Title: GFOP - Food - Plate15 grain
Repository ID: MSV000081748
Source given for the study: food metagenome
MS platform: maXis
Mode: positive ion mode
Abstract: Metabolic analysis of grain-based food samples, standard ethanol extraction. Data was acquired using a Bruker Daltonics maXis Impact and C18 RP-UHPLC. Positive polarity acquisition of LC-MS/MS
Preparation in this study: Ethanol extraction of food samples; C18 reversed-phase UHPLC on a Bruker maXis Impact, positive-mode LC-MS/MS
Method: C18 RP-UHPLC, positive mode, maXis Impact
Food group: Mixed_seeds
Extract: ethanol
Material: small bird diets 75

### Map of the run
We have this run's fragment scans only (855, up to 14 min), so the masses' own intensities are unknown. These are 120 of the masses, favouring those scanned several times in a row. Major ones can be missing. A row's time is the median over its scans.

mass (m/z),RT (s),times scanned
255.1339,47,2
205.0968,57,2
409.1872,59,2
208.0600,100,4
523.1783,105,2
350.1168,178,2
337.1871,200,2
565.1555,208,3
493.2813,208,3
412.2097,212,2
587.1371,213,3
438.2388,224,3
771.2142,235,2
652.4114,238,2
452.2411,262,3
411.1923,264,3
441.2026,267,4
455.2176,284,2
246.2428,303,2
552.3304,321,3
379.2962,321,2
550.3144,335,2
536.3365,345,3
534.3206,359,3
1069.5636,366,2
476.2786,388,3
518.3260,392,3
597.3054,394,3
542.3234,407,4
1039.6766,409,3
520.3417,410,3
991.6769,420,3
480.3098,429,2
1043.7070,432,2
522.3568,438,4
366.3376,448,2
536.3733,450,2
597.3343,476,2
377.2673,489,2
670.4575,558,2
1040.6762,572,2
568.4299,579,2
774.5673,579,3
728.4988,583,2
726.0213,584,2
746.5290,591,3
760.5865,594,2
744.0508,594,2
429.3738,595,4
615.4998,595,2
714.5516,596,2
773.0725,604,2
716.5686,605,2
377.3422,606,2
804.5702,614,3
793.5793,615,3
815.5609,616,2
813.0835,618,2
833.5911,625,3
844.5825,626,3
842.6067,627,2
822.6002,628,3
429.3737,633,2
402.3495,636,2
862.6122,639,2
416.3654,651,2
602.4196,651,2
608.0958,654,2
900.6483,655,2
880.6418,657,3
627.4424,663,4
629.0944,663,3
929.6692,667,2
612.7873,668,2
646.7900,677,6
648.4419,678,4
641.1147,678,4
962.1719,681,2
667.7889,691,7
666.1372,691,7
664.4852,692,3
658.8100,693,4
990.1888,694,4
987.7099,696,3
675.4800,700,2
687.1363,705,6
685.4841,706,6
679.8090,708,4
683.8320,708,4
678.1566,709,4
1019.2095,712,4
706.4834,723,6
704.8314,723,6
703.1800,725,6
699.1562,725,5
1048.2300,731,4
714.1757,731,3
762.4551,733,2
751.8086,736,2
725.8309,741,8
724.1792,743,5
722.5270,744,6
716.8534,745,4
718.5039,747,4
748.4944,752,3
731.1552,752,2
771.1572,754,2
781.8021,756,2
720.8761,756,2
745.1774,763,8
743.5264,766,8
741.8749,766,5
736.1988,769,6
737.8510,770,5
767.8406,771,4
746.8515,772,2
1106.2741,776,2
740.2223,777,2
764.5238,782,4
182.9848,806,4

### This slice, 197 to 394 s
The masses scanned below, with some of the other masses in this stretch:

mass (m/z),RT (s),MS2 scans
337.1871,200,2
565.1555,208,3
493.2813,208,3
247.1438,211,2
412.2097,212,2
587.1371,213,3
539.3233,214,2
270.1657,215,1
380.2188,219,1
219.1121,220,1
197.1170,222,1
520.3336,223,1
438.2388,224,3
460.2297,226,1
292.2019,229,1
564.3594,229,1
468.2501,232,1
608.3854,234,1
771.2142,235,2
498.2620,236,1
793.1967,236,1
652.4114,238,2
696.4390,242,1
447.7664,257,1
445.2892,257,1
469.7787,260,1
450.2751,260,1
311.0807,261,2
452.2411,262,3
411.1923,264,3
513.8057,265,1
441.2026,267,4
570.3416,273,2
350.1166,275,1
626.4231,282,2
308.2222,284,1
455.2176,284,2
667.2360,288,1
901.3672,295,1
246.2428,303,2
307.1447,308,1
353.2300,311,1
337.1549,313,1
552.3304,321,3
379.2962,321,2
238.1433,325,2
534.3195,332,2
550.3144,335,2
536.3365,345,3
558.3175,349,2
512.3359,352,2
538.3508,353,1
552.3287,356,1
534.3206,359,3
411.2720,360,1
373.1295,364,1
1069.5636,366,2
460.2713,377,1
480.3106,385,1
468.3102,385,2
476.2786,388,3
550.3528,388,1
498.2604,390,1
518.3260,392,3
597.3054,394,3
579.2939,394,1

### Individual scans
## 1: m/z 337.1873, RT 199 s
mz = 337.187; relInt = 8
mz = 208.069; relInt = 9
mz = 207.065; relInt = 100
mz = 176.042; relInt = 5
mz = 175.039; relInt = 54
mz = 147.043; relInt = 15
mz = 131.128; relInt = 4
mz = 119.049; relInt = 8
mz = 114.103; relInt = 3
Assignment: [M+H]+ of C16H24N4O4; best candidate, uncertain: Sinapoylagmatine, COc1cc(C=CC(=O)NCCCCN=C(N)N)cc(OC)c1O. Confidence 0.66. Likely class: Cinnamic acids and derivatives.
Peaks:
  119.049 C8H7O+
  131.128 C5H15N4+
  147.043 C9H7O2+ (loss of C7H18N4O2)
  175.039 C10H7O3+ (loss of C6H18N4O)
  207.065 C11H11O4+ (loss of C5H14N4)
  337.187 C16H25N4O4+ precursor
Chance of each structure for C16H24N4O4 [M+H]+:
  Sinapoylagmatine, COc1cc(C=CC(=O)NCCCCN=C(N)N)cc(OC)c1O, p=0.66
  something else, p=0.34

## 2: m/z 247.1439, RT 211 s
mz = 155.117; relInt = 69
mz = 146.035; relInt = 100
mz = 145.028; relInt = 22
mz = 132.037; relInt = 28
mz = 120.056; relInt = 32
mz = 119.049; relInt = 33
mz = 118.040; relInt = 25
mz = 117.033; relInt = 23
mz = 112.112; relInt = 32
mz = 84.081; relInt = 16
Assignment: Candidate ion formulas, none certain: C14H19N2O2+ 0.51. Assuming C14H19N2O2+: fragment formulas: 155.117 C8H15N2O+, 145.028 C9H5O2+, 119.049 C8H7O+, 117.033 C8H5O+, 112.112 C7H14N+, 84.081 C5H10N+. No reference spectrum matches.

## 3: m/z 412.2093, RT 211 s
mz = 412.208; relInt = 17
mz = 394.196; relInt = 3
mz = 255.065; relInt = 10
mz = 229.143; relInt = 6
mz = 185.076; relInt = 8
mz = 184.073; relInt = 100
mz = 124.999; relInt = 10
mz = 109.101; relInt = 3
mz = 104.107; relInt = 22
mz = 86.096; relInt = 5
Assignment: A weak lead: LPC 9:1;O, C17H34NO8P, [M+H]+. Confidence 0.51.
Peaks:
  86.096 C5H12N+
  104.107 C5H14NO+
  124.999 C2H6O4P+
  184.073 C5H15NO4P+
  229.143 C12H21O4+ (loss of C5H14NO4P)
  412.208 C17H35NO8P+ precursor

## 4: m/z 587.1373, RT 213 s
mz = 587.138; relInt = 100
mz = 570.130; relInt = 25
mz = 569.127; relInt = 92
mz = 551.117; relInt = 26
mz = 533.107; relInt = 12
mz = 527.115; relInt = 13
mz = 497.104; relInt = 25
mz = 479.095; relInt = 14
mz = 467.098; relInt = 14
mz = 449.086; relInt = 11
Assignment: [M+Na]+ of C26H28O14; best candidate, uncertain: Schaftoside, O=c1cc(-c2ccc(O)cc2)oc2c(C3OCC(O)C(O)C3O)c(O)c(C3OC(CO)C(O)C(O)C3O)c(O)c12. Confidence 0.59. Likely class: Flavonoids.
Peaks:
  527.115 C24H24NaO12+ (loss of C2H4O2)
  569.127 C26H26NaO13+ (loss of H2O)
  587.138 C26H28NaO14+ precursor
Chance of each structure for C26H28O14 [M+Na]+:
  Schaftoside, O=c1cc(-c2ccc(O)cc2)oc2c(C3OCC(O)C(O)C3O)c(O)c(C3OC(CO)C(O)C(O)C3O)c(O)c12, p=0.59
  Isoschaftoside, O=c1cc(-c2ccc(O)cc2)oc2c(C3OC(CO)C(O)C(O)C3O)c(O)c(C3OCC(O)C(O)C3O)c(O)c12, p=0.11
  COc1ccc(-c2cc(=O)c3c(O)c(C4OCC(O)C(O)C4O)c(O)c(C4OCC(O)C(O)C4O)c3o2)cc1O, p=0.03
  something else, p=0.27

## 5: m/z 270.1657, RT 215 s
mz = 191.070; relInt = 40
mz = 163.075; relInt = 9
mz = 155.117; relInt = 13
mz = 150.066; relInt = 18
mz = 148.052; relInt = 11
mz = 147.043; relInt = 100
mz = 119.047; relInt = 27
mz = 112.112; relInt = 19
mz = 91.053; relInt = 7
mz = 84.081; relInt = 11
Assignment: Small ions: 112.112 C7H14N+, 84.081 C5H10N+. No formula scored well. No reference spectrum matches.

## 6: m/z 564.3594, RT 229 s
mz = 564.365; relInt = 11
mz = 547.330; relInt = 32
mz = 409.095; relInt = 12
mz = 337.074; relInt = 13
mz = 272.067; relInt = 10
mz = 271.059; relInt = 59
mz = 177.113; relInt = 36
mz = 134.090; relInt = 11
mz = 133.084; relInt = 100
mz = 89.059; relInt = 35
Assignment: The ion is C24H54NO13+. A better scan would help confirm this.

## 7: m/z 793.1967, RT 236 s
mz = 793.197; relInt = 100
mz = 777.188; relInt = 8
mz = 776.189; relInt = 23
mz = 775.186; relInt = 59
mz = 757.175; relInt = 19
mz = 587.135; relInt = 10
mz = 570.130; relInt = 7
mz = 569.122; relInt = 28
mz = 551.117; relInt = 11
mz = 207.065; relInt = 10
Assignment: [M+Na]+ of C37H38O18; a weak lead is COc1cc(C=CC(=O)OC2C(c3c(O)c(C4OC(CO)C(O)C(O)C4O)c4oc(-c5ccc(O)cc5)cc(=O)c4c3O)OCC(O)C2O)cc(OC)c1O or something close to it. Confidence 0.52. Likely class: Flavonoids.
Peaks:
  207.065 C11H11O4+
  570.130 C26H27NaO13+•
  775.186 C37H36NaO17+ (loss of H2O)
  793.197 C37H38NaO18+ precursor

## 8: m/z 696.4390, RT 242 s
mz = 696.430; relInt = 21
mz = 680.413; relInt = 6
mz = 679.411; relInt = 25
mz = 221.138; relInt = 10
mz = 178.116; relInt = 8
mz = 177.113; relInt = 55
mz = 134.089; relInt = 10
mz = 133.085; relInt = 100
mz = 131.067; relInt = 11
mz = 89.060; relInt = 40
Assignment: [M+NH4]+ of C30H62O16, probably HO-PEG15-OH, OCCOCCOCCOCCOCCOCCOCCOCCOCCOCCOCCOCCOCCOCCOCCO. Confidence 0.75. Likely class: Organooxygen compounds.
Peaks:
  89.060 C4H9O2+ (*CCOCCO)
  133.085 C6H13O3+ (*CCOCCOCCO)
  177.113 C8H17O4+ (*CCOCCOCCOCCO)
  221.138 C10H21O5+ (*CCOCCOCCOCCOCCO)
  679.411 C30H63O16+ (loss of NH3)
  696.430 C30H66NO16+ precursor
Chance of each structure for C30H62O16 [M+NH4]+:
  HO-PEG15-OH, OCCOCCOCCOCCOCCOCCOCCOCCOCCOCCOCCOCCOCCOCCOCCO, p=0.75
  something else, p=0.25

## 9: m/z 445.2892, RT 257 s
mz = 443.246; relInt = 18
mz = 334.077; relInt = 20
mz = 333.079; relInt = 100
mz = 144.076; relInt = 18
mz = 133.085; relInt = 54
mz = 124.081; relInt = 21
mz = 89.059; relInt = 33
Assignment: Small ions: 144.076 C5H10N3O2+, 89.059 C4H9O2+. Possible markers: 89.059 (polyethylene glycol unit). No formula scored well. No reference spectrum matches.

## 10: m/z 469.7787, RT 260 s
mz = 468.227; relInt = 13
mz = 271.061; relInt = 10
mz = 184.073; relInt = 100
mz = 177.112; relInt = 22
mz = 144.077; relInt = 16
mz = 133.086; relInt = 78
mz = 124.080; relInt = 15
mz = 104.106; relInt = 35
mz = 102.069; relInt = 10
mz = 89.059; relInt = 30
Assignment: Small ions: 104.106 C5H14NO+, 89.059 C4H9O2+. Possible markers: 104.106 (choline), 89.059 (polyethylene glycol unit). No formula scored well. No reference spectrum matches.

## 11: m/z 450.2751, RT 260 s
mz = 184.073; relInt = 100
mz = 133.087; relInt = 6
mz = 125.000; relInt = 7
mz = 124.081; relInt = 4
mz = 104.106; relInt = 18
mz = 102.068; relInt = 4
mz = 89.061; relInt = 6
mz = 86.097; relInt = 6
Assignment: Small ions: 104.106 C5H14NO+, 89.061 C4H9O2+, 86.097 C5H12N+. Possible markers: 104.106 (choline). No formula scored well. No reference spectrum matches.

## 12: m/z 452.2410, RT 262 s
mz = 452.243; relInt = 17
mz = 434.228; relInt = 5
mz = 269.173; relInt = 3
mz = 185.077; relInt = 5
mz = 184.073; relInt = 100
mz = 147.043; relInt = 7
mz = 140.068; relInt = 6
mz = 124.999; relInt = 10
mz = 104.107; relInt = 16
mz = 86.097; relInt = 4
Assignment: A weak lead: LPC 12:2;O, C20H38NO8P, [M+H]+. Confidence 0.79.
Peaks:
  86.097 C5H12N+
  104.107 C5H14NO+
  124.999 C2H6O4P+
  147.043 C9H7O2+
  184.073 C5H15NO4P+
  434.228 C20H37NO7P+ (loss of H2O)
  452.243 C20H39NO8P+ precursor

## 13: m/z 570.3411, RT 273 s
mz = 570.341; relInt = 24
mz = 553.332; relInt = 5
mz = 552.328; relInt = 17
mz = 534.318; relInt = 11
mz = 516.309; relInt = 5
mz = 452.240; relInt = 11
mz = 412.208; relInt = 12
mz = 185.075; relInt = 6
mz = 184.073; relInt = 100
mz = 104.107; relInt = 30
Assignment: A weak lead: LPC 18:1;O3, C26H52NO10P, [M+H]+. Confidence 0.91.
Peaks:
  104.107 C5H14NO+
  184.073 C5H15NO4P+
  412.208 C17H35NO8P+ (loss of C9H18O2)
  452.240 C20H39NO8P+ (loss of C6H14O2)
  516.309 C26H47NO7P+ (loss of 3 H2O)
  534.318 C26H49NO8P+ (loss of 2 H2O)
  552.328 C26H51NO9P+ (loss of H2O)
  570.341 C26H53NO10P+ precursor

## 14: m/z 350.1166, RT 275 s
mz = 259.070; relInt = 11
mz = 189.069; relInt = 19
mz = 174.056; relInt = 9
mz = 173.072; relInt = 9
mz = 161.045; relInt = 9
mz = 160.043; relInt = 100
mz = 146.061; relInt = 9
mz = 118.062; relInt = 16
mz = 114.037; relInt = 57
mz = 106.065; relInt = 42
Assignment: Likely Ampicillin, CC1(C)SC2C(NC(=O)C(N)c3ccccc3)C(=O)N2C1C(=O)O or a close isomer (C16H19N3O4S, [M+H]+). Confidence 0.90. Likely class: Lactams.
Peaks:
  106.065 C7H8N+
  114.037 C5H8NS+
  118.062 C3H8N3O2+
  160.043 C6H10NO2S+ (loss of C10H10N2O2)
  259.070 C13H11N2O4+ (loss of C3H9NS)

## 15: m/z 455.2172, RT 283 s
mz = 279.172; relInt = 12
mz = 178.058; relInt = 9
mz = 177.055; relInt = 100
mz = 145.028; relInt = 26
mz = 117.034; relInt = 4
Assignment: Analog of Diferuloyl putrescine (COc1cc(C=CC(=O)NCCCCNC(=O)C=Cc2ccc(O)c(OC)c2)ccc1O); mass difference +14.0157, +CH2. So [M+H]+ of C25H30N2O6. Probably one more CH2 (methylated form or homolog); the site is not known. Treat the relationship as a lead only.
Peaks:
  117.034 C8H5O+
  145.028 C9H5O2+
  177.055 C10H9O3+

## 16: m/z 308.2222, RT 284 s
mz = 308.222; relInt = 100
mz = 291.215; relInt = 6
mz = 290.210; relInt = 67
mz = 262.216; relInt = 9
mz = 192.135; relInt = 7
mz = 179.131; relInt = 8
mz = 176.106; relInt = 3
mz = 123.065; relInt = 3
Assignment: Likely formula C18H29NO3 ([M+H]+, ion C18H30NO3+). Confidence 0.98.
Peaks:
  176.106 C11H14NO+ (loss of C7H16O2)
  179.131 C11H17NO+•
  262.216 C17H28NO+ (loss of CH2O2)
  290.210 C18H28NO2+ (loss of H2O)
  308.222 C18H30NO3+ precursor
Chance of each structure for C18H29NO3 [M+H]+:
  1-hydroxy-12-(5-hydroxy-6-methylpyridin-2-yl)dodecan-6-one, Cc1nc(CCCCCCC(=O)CCCCCO)ccc1O, p=0.06
  12-(4-hydroxyanilino)dodecanoic acid, O=C(O)CCCCCCCCCCCNc1ccc(O)cc1, p=0.04
  O=C(O)CC1(CN2CC3(CCCCC3)CC2=O)CCCCC1, p=0.03
  something else, p=0.87

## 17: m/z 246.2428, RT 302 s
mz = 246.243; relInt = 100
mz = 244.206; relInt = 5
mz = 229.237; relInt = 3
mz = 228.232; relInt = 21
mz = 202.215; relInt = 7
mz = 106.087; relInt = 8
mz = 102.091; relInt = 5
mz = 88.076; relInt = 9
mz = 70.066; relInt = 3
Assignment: The ion is C14H32NO2+. Confidence 1.00.
Peaks:
  202.215 C12H28NO+ (loss of C2H4O)
  228.232 C14H30NO+ (loss of H2O)
  246.243 C14H32NO2+ precursor

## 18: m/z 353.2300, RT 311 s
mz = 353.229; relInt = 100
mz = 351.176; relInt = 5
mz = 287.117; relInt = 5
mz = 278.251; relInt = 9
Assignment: Ion formula probably C18H34NaO5+. A better scan would help confirm this.

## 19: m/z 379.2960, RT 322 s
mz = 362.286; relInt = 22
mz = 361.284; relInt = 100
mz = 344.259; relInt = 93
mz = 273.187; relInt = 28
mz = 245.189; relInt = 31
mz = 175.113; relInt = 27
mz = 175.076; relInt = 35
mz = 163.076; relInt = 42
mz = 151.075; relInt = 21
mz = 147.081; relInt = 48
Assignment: Ion formula probably C22H39N2O3+. Confidence 0.54.
Peaks:
  147.081 C10H11O+
  151.075 C9H11O2+
  163.076 C10H11O2+
  175.076 C11H11O2+
  175.113 C12H15O+
  245.189 C17H25O+ (loss of C5H14N2O2)
  344.259 C22H34NO2+ (loss of H2O + NH3)
  361.284 C22H37N2O2+ (loss of H2O)

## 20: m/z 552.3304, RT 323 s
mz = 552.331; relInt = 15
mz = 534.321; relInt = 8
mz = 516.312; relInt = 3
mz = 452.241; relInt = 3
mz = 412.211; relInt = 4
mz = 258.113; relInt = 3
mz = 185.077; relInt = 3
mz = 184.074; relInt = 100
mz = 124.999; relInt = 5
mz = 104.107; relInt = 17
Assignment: A weak lead: LPC 18:2;O2, C26H50NO9P, [M+H]+. Confidence 0.88.
Peaks:
  104.107 C5H14NO+
  124.999 C2H6O4P+
  184.074 C5H15NO4P+
  534.321 C26H49NO8P+ (loss of H2O)
  552.331 C26H51NO9P+ precursor

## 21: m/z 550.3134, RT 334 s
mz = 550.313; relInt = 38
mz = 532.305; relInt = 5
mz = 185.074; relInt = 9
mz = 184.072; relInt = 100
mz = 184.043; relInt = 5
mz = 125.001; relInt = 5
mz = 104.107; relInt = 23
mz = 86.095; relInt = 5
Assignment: Likely formula C26H48NO9P ([M+H]+, ion C26H49NO9P+). Confidence 0.88. Likely class: Glycerophospholipids.
Peaks:
  86.095 C5H12N+
  104.107 C5H14NO+
  125.001 C2H6O4P+
  184.072 C5H15NO4P+
  532.305 C26H47NO8P+ (loss of H2O)
  550.313 C26H49NO9P+ precursor

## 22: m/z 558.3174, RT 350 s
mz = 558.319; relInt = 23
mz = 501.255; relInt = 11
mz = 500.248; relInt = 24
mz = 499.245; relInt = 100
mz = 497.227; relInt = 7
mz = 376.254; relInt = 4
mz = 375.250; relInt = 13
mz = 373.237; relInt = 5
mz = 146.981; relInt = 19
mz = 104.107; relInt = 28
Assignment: Lipid PC 18:1 (C26H50NO8P, [M+Na]+); chains and positions are not fixed. Confidence 0.95.
Peaks:
  104.107 C5H14NO+
  146.981 C2H5NaO4P+
  499.245 C23H41NaO8P+ (loss of C3H9N)
  501.255 C23H43NaO8P+ (loss of C3H7N)
  558.319 C26H50NNaO8P+ precursor

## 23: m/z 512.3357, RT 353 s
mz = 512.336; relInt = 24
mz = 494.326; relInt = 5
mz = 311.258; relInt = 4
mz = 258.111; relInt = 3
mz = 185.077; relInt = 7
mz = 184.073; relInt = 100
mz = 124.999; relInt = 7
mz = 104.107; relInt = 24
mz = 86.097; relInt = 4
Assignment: Ion formula probably C24H51NO8P+. The call may need more than this one scan. Confidence 0.54.
Peaks:
  104.107 C5H14NO+
  124.999 C2H6O4P+
  184.073 C5H15NO4P+
  494.326 C24H49NO7P+ (loss of H2O)
  512.336 C24H51NO8P+ precursor

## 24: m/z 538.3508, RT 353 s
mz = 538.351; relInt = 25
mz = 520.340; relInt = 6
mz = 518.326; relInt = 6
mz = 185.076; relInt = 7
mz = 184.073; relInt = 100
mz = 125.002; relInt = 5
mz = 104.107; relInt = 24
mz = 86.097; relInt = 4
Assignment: Likely the lipid LPC 18:1;O (C26H52NO8P, [M+H]+). Confidence 0.89.
Peaks:
  104.107 C5H14NO+
  184.073 C5H15NO4P+
  520.340 C26H51NO7P+ (loss of H2O)
  538.351 C26H53NO8P+ precursor

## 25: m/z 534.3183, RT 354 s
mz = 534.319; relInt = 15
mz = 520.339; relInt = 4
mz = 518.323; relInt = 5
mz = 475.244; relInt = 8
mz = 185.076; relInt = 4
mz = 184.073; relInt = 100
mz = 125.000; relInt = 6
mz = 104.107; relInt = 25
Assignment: The ion is C24H50NNaO8P+. Confidence 0.98. Likely class: Glycerophospholipids. Another ion of the same compound would help confirm this.
Peaks:
  104.107 C5H14NO+
  475.244 C21H41NaO8P+ (loss of C3H9N)
  534.319 C24H50NNaO8P+ precursor

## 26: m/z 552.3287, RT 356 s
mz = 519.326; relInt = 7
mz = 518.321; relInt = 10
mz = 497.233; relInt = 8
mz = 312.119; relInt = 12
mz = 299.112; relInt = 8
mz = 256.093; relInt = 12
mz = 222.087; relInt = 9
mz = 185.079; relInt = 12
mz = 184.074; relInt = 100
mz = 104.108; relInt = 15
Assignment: A weak lead: LPC 18:2;O2, C26H50NO9P, [M+H]+. Confidence 0.90.
Peaks:
  104.108 C5H14NO+
  184.074 C5H15NO4P+
  256.093 C8H19NO6P+
  312.119 C11H23NO7P+

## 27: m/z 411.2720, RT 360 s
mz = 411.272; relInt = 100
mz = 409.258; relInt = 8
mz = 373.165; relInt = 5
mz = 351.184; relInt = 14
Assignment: The ion is C21H40NaO6+. Another ion of the same compound would help confirm this.

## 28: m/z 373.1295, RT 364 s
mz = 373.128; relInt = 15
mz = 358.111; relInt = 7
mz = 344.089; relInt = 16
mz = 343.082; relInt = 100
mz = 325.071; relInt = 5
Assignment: The ion is C20H21O7+. Confidence 0.97.
Peaks:
  325.071 C18H13O6+
  343.082 C18H15O7+ (loss of C2H6)
  344.089 C18H16O7+•
  373.128 C20H21O7+ precursor
Chance of each structure for C20H20O7 [M+H]+:
  3,4',5,6,7-Pentamethoxyflavone, COc1ccc(-c2oc3cc(OC)c(OC)c(OC)c3c(=O)c2OC)cc1, p=0.06
  Auranetin, COc1ccc(-c2oc3c(OC)c(OC)c(OC)cc3c(=O)c2OC)cc1, p=0.04
  Tangeritin, COc1ccc(-c2cc(=O)c3c(OC)c(OC)c(OC)c(OC)c3o2)cc1, p=0.03
  something else, p=0.87

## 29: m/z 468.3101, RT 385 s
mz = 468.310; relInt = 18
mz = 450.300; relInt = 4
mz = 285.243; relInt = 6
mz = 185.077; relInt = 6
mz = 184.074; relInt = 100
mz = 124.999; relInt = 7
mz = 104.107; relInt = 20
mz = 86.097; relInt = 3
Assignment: Lipid: LPC 14:0 (C22H46NO7P, [M+H]+).
Peaks:
  104.107 C5H14NO+
  124.999 C2H6O4P+
  184.074 C5H15NO4P+
  285.243 C17H33O3+ (loss of C5H14NO4P)
  450.300 C22H45NO6P+ (loss of H2O)
  468.310 C22H47NO7P+ precursor

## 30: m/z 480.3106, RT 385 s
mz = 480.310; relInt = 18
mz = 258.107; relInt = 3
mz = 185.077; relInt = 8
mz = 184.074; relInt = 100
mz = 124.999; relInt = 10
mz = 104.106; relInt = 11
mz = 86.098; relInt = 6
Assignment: lysophosphatidylcholine; LPC 15:1; C23H46NO7P; [M+H]+. The chain is known only by its carbons and double bonds.
Peaks:
  104.106 C5H14NO+
  124.999 C2H6O4P+
  184.074 C5H15NO4P+
  480.310 C23H47NO7P+ precursor

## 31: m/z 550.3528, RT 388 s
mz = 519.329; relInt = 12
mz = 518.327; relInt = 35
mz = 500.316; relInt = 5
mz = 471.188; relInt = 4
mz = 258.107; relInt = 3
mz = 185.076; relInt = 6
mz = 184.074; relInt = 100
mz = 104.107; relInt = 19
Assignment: The ion is C27H53NO8P+. Confidence 0.99. Likely class: Glycerophospholipids.
Peaks:
  104.107 C5H14NO+
  184.074 C5H15NO4P+
  500.316 C26H47NO6P+
  518.327 C26H49NO7P+ (loss of CH4O)

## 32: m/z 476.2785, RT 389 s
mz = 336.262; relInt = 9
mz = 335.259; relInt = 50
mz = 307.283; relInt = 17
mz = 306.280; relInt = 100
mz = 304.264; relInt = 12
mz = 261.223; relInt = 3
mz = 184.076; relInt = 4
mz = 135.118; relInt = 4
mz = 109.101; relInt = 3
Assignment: Fragments are those of a lysophosphatidylethanolamine. Mass fits LPE 18:3, C23H42NO7P, as [M+H]+. The chain is known only by its carbons and double bonds.
Peaks:
  304.264 C20H34NO+ (loss of C3H9O6P)
  306.280 C20H36NO+ (loss of C3H7O6P)
  335.259 C21H35O3+ (loss of C2H8NO4P)

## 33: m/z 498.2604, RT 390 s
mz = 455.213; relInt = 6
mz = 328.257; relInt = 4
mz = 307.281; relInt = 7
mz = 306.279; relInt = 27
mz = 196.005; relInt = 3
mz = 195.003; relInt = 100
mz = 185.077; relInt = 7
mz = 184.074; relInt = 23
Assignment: Appears at about the same time as scan 32, and the two masses fit one molecule, C23H42NO7P, as [M+H]+ there and [M+Na]+ here. That would make the ion C23H42NNaO7P+.
Peaks:
  195.003 C3H9NaO6P+
Chance of each structure for C23H42NO7P [M+Na]+:
  GP-NAE 18:3, CCC=CCC=CCC=CCCCCCCCC(=O)NCCOP(=O)(O)OCC(O)CO, p=0.39
  something else, p=0.61

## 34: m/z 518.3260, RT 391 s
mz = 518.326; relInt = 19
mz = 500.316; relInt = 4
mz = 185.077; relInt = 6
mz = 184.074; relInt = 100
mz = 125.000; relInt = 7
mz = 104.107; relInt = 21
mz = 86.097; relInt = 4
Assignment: [M+H]+ of LPC 18:3, C26H48NO7P (rule-based lipid annotation).
Peaks:
  104.107 C5H14NO+
  125.000 C2H6O4P+
  184.074 C5H15NO4P+
  500.316 C26H47NO6P+ (loss of H2O)
  518.326 C26H49NO7P+ precursor

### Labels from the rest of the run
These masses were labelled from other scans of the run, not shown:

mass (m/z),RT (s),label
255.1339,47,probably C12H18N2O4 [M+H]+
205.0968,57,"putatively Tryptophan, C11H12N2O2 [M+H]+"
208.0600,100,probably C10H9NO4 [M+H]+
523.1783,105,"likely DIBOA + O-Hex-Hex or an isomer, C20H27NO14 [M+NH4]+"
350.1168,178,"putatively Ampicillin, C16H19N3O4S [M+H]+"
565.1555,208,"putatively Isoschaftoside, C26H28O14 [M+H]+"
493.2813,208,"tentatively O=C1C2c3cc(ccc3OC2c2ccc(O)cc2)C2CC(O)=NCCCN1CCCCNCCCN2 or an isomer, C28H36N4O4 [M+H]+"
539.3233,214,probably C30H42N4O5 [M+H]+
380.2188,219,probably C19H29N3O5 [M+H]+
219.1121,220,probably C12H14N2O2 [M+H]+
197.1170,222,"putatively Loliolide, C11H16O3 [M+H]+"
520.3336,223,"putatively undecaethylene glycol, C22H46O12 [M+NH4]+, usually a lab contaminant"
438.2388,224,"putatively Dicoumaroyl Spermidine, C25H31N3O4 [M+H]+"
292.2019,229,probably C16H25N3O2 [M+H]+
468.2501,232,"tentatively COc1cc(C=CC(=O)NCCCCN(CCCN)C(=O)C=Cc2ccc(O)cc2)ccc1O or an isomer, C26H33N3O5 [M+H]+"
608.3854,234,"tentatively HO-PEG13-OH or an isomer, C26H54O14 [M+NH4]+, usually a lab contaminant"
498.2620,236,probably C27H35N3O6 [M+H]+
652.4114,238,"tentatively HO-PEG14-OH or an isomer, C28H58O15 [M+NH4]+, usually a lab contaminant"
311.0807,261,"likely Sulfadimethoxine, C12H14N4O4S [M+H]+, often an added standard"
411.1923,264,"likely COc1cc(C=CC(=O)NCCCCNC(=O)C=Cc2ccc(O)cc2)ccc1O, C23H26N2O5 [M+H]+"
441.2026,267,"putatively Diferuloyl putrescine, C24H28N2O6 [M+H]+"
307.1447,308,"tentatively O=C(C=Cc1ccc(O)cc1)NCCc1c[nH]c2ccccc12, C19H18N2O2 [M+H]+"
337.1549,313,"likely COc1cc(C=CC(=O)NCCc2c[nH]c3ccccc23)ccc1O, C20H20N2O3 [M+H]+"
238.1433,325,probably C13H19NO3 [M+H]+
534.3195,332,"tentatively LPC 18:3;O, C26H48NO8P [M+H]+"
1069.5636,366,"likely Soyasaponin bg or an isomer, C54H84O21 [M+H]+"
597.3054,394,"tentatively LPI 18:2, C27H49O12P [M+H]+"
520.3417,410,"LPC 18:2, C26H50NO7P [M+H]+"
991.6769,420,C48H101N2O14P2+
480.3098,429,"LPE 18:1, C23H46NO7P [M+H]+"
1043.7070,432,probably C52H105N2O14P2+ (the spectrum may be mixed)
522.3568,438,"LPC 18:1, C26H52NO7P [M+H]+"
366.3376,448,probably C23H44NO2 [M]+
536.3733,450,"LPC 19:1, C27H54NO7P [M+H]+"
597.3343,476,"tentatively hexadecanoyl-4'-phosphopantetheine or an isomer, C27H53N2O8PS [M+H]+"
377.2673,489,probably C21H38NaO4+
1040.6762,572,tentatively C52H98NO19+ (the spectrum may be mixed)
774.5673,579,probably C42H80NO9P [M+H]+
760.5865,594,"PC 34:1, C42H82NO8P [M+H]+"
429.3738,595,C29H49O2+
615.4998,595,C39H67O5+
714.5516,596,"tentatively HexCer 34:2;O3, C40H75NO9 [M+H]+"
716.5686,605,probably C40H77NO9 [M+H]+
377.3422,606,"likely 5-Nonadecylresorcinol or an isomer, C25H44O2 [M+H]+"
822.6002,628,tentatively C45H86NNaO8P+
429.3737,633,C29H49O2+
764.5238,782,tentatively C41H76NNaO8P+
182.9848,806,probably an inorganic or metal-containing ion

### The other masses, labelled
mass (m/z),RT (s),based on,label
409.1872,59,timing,probably [2M+H]+ of the molecule that gives 205.0968 (putatively Tryptophan)
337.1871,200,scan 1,"tentatively Sinapoylagmatine, C16H24N4O4 [M+H]+"
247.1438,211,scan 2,unknown
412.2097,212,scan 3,"tentatively LPC 9:1;O, C17H34NO8P [M+H]+"
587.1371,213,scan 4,"tentatively Schaftoside, C26H28O14 [M+Na]+"
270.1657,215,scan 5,unknown
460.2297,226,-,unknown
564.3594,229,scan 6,"probably C24H54NO13+, in a PEG-type series, so probably a contaminant"
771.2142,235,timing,probably [M+H]+ of the molecule that gives 793.1967 (C37H38O18)
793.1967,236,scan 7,"tentatively COc1cc(C=CC(=O)OC2C(c3c(O)c(C4OC(CO)C(O)C(O)C4O)c4oc(-c5ccc(O)cc5)cc(=O)c4c3O)OCC(O)C2O)cc(OC)c1O or an isomer, C37H38O18 [M+Na]+"
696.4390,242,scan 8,"likely HO-PEG15-OH, C30H62O16 [M+NH4]+, usually a lab contaminant"
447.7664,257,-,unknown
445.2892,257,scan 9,unknown
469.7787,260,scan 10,unknown
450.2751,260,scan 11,unknown
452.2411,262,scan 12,"tentatively LPC 12:2;O, C20H38NO8P [M+H]+"
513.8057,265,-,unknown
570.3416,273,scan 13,"tentatively LPC 18:1;O3, C26H52NO10P [M+H]+"
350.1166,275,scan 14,"likely Ampicillin or an isomer, C16H19N3O4S [M+H]+"
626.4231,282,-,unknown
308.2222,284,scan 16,probably C18H29NO3 [M+H]+
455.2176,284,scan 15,probably C25H30N2O6 [M+H]+
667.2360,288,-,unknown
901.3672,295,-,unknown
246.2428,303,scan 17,C14H32NO2+
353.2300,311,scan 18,tentatively C18H34NaO5+
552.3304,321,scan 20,"tentatively LPC 18:2;O2, C26H50NO9P [M+H]+"
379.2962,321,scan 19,tentatively C22H39N2O3+
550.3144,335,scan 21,probably C26H48NO9P [M+H]+
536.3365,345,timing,probably [M+H]+ of the molecule that gives 558.3175 (PC 18:1)
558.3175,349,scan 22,"PC 18:1, C26H50NO8P [M+Na]+"
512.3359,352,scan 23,tentatively C24H51NO8P+
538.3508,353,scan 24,"likely LPC 18:1;O, C26H52NO8P [M+H]+"
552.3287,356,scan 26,"tentatively LPC 18:2;O2, C26H50NO9P [M+H]+"
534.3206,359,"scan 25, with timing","probably C24H50NNaO8P+, though it may just be [M+H-H2O]+ of the molecule that gives 552.3287 (tentatively LPC 18:2;O2)"
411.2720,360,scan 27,probably C21H40NaO6+
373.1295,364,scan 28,C20H21O7+
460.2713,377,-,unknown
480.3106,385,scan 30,"LPC 15:1, C23H46NO7P [M+H]+"
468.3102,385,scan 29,"LPC 14:0, C22H46NO7P [M+H]+"
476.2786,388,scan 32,"LPE 18:3, C23H42NO7P [M+H]+"
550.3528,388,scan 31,C27H53NO8P+
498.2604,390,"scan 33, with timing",probably [M+Na]+ of the molecule that gives 476.2786 (LPE 18:3)
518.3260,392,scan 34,"LPC 18:3, C26H48NO7P [M+H]+"
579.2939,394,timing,probably [M+H-H2O]+ of the molecule that gives 597.3054 (tentatively LPI 18:2)
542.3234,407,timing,probably [M+Na]+ of the molecule that gives 520.3417 (LPC 18:2)
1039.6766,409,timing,probably [2M+H]+ of the molecule that gives 520.3417 (LPC 18:2)
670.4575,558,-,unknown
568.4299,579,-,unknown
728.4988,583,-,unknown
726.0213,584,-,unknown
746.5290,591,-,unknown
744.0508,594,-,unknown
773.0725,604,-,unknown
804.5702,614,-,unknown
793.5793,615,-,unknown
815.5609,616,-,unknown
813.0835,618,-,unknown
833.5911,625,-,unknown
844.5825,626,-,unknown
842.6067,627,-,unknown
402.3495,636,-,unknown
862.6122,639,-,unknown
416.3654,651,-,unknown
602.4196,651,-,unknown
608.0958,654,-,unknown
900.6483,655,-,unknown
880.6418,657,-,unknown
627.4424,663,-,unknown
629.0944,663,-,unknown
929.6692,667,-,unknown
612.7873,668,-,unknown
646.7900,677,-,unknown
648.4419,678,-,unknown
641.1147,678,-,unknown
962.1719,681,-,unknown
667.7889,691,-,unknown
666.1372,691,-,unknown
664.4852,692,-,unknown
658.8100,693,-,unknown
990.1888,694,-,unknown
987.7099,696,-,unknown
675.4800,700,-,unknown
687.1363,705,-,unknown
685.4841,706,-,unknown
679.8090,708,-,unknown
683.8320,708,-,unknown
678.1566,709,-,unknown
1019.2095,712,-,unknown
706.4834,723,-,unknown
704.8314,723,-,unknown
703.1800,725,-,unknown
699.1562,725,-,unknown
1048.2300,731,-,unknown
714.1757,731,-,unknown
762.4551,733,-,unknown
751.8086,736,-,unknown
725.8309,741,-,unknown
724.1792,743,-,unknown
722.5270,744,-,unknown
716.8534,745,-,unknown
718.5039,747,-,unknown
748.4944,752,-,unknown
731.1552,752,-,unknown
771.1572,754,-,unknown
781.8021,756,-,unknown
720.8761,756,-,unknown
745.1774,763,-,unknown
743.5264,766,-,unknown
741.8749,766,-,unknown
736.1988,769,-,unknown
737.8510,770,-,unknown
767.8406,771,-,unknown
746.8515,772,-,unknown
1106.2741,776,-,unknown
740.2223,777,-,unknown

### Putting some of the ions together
- At 57 s, 2 masses probably come from one molecule, putatively Tryptophan (C11H12N2O2): 205.0968 [M+H]+ and 409.1872 [2M+H]+.
- At 236 s, 2 masses probably come from one molecule, tentatively COc1cc(C=CC(=O)OC2C(c3c(O)c(C4OC(CO)C(O)C(O)C4O)c4oc(-c5ccc(O)cc5)cc(=O)c4c3O)OCC(O)C2O)cc(OC)c1O or an isomer (C37H38O18): 793.1967 [M+Na]+ and 771.2142 [M+H]+.
- At 349 s, 2 masses probably come from one molecule, PC 18:1 (C26H50NO8P): 558.3175 [M+Na]+ and 536.3365 [M+H]+.
- At 388 s, 2 masses probably come from one molecule, LPE 18:3 (C23H42NO7P): 476.2786 [M+H]+ and 498.2604 [M+Na]+.
- At 394 s, 2 masses probably come from one molecule, tentatively LPI 18:2 (C27H49O12P): 597.3054 [M+H]+ and 579.2939 [M+H-H2O]+.
- At 410 s, 3 masses probably come from one molecule, LPC 18:2 (C26H50NO7P): 520.3417 [M+H]+, 542.3234 [M+Na]+ and 1039.6766 [2M+H]+.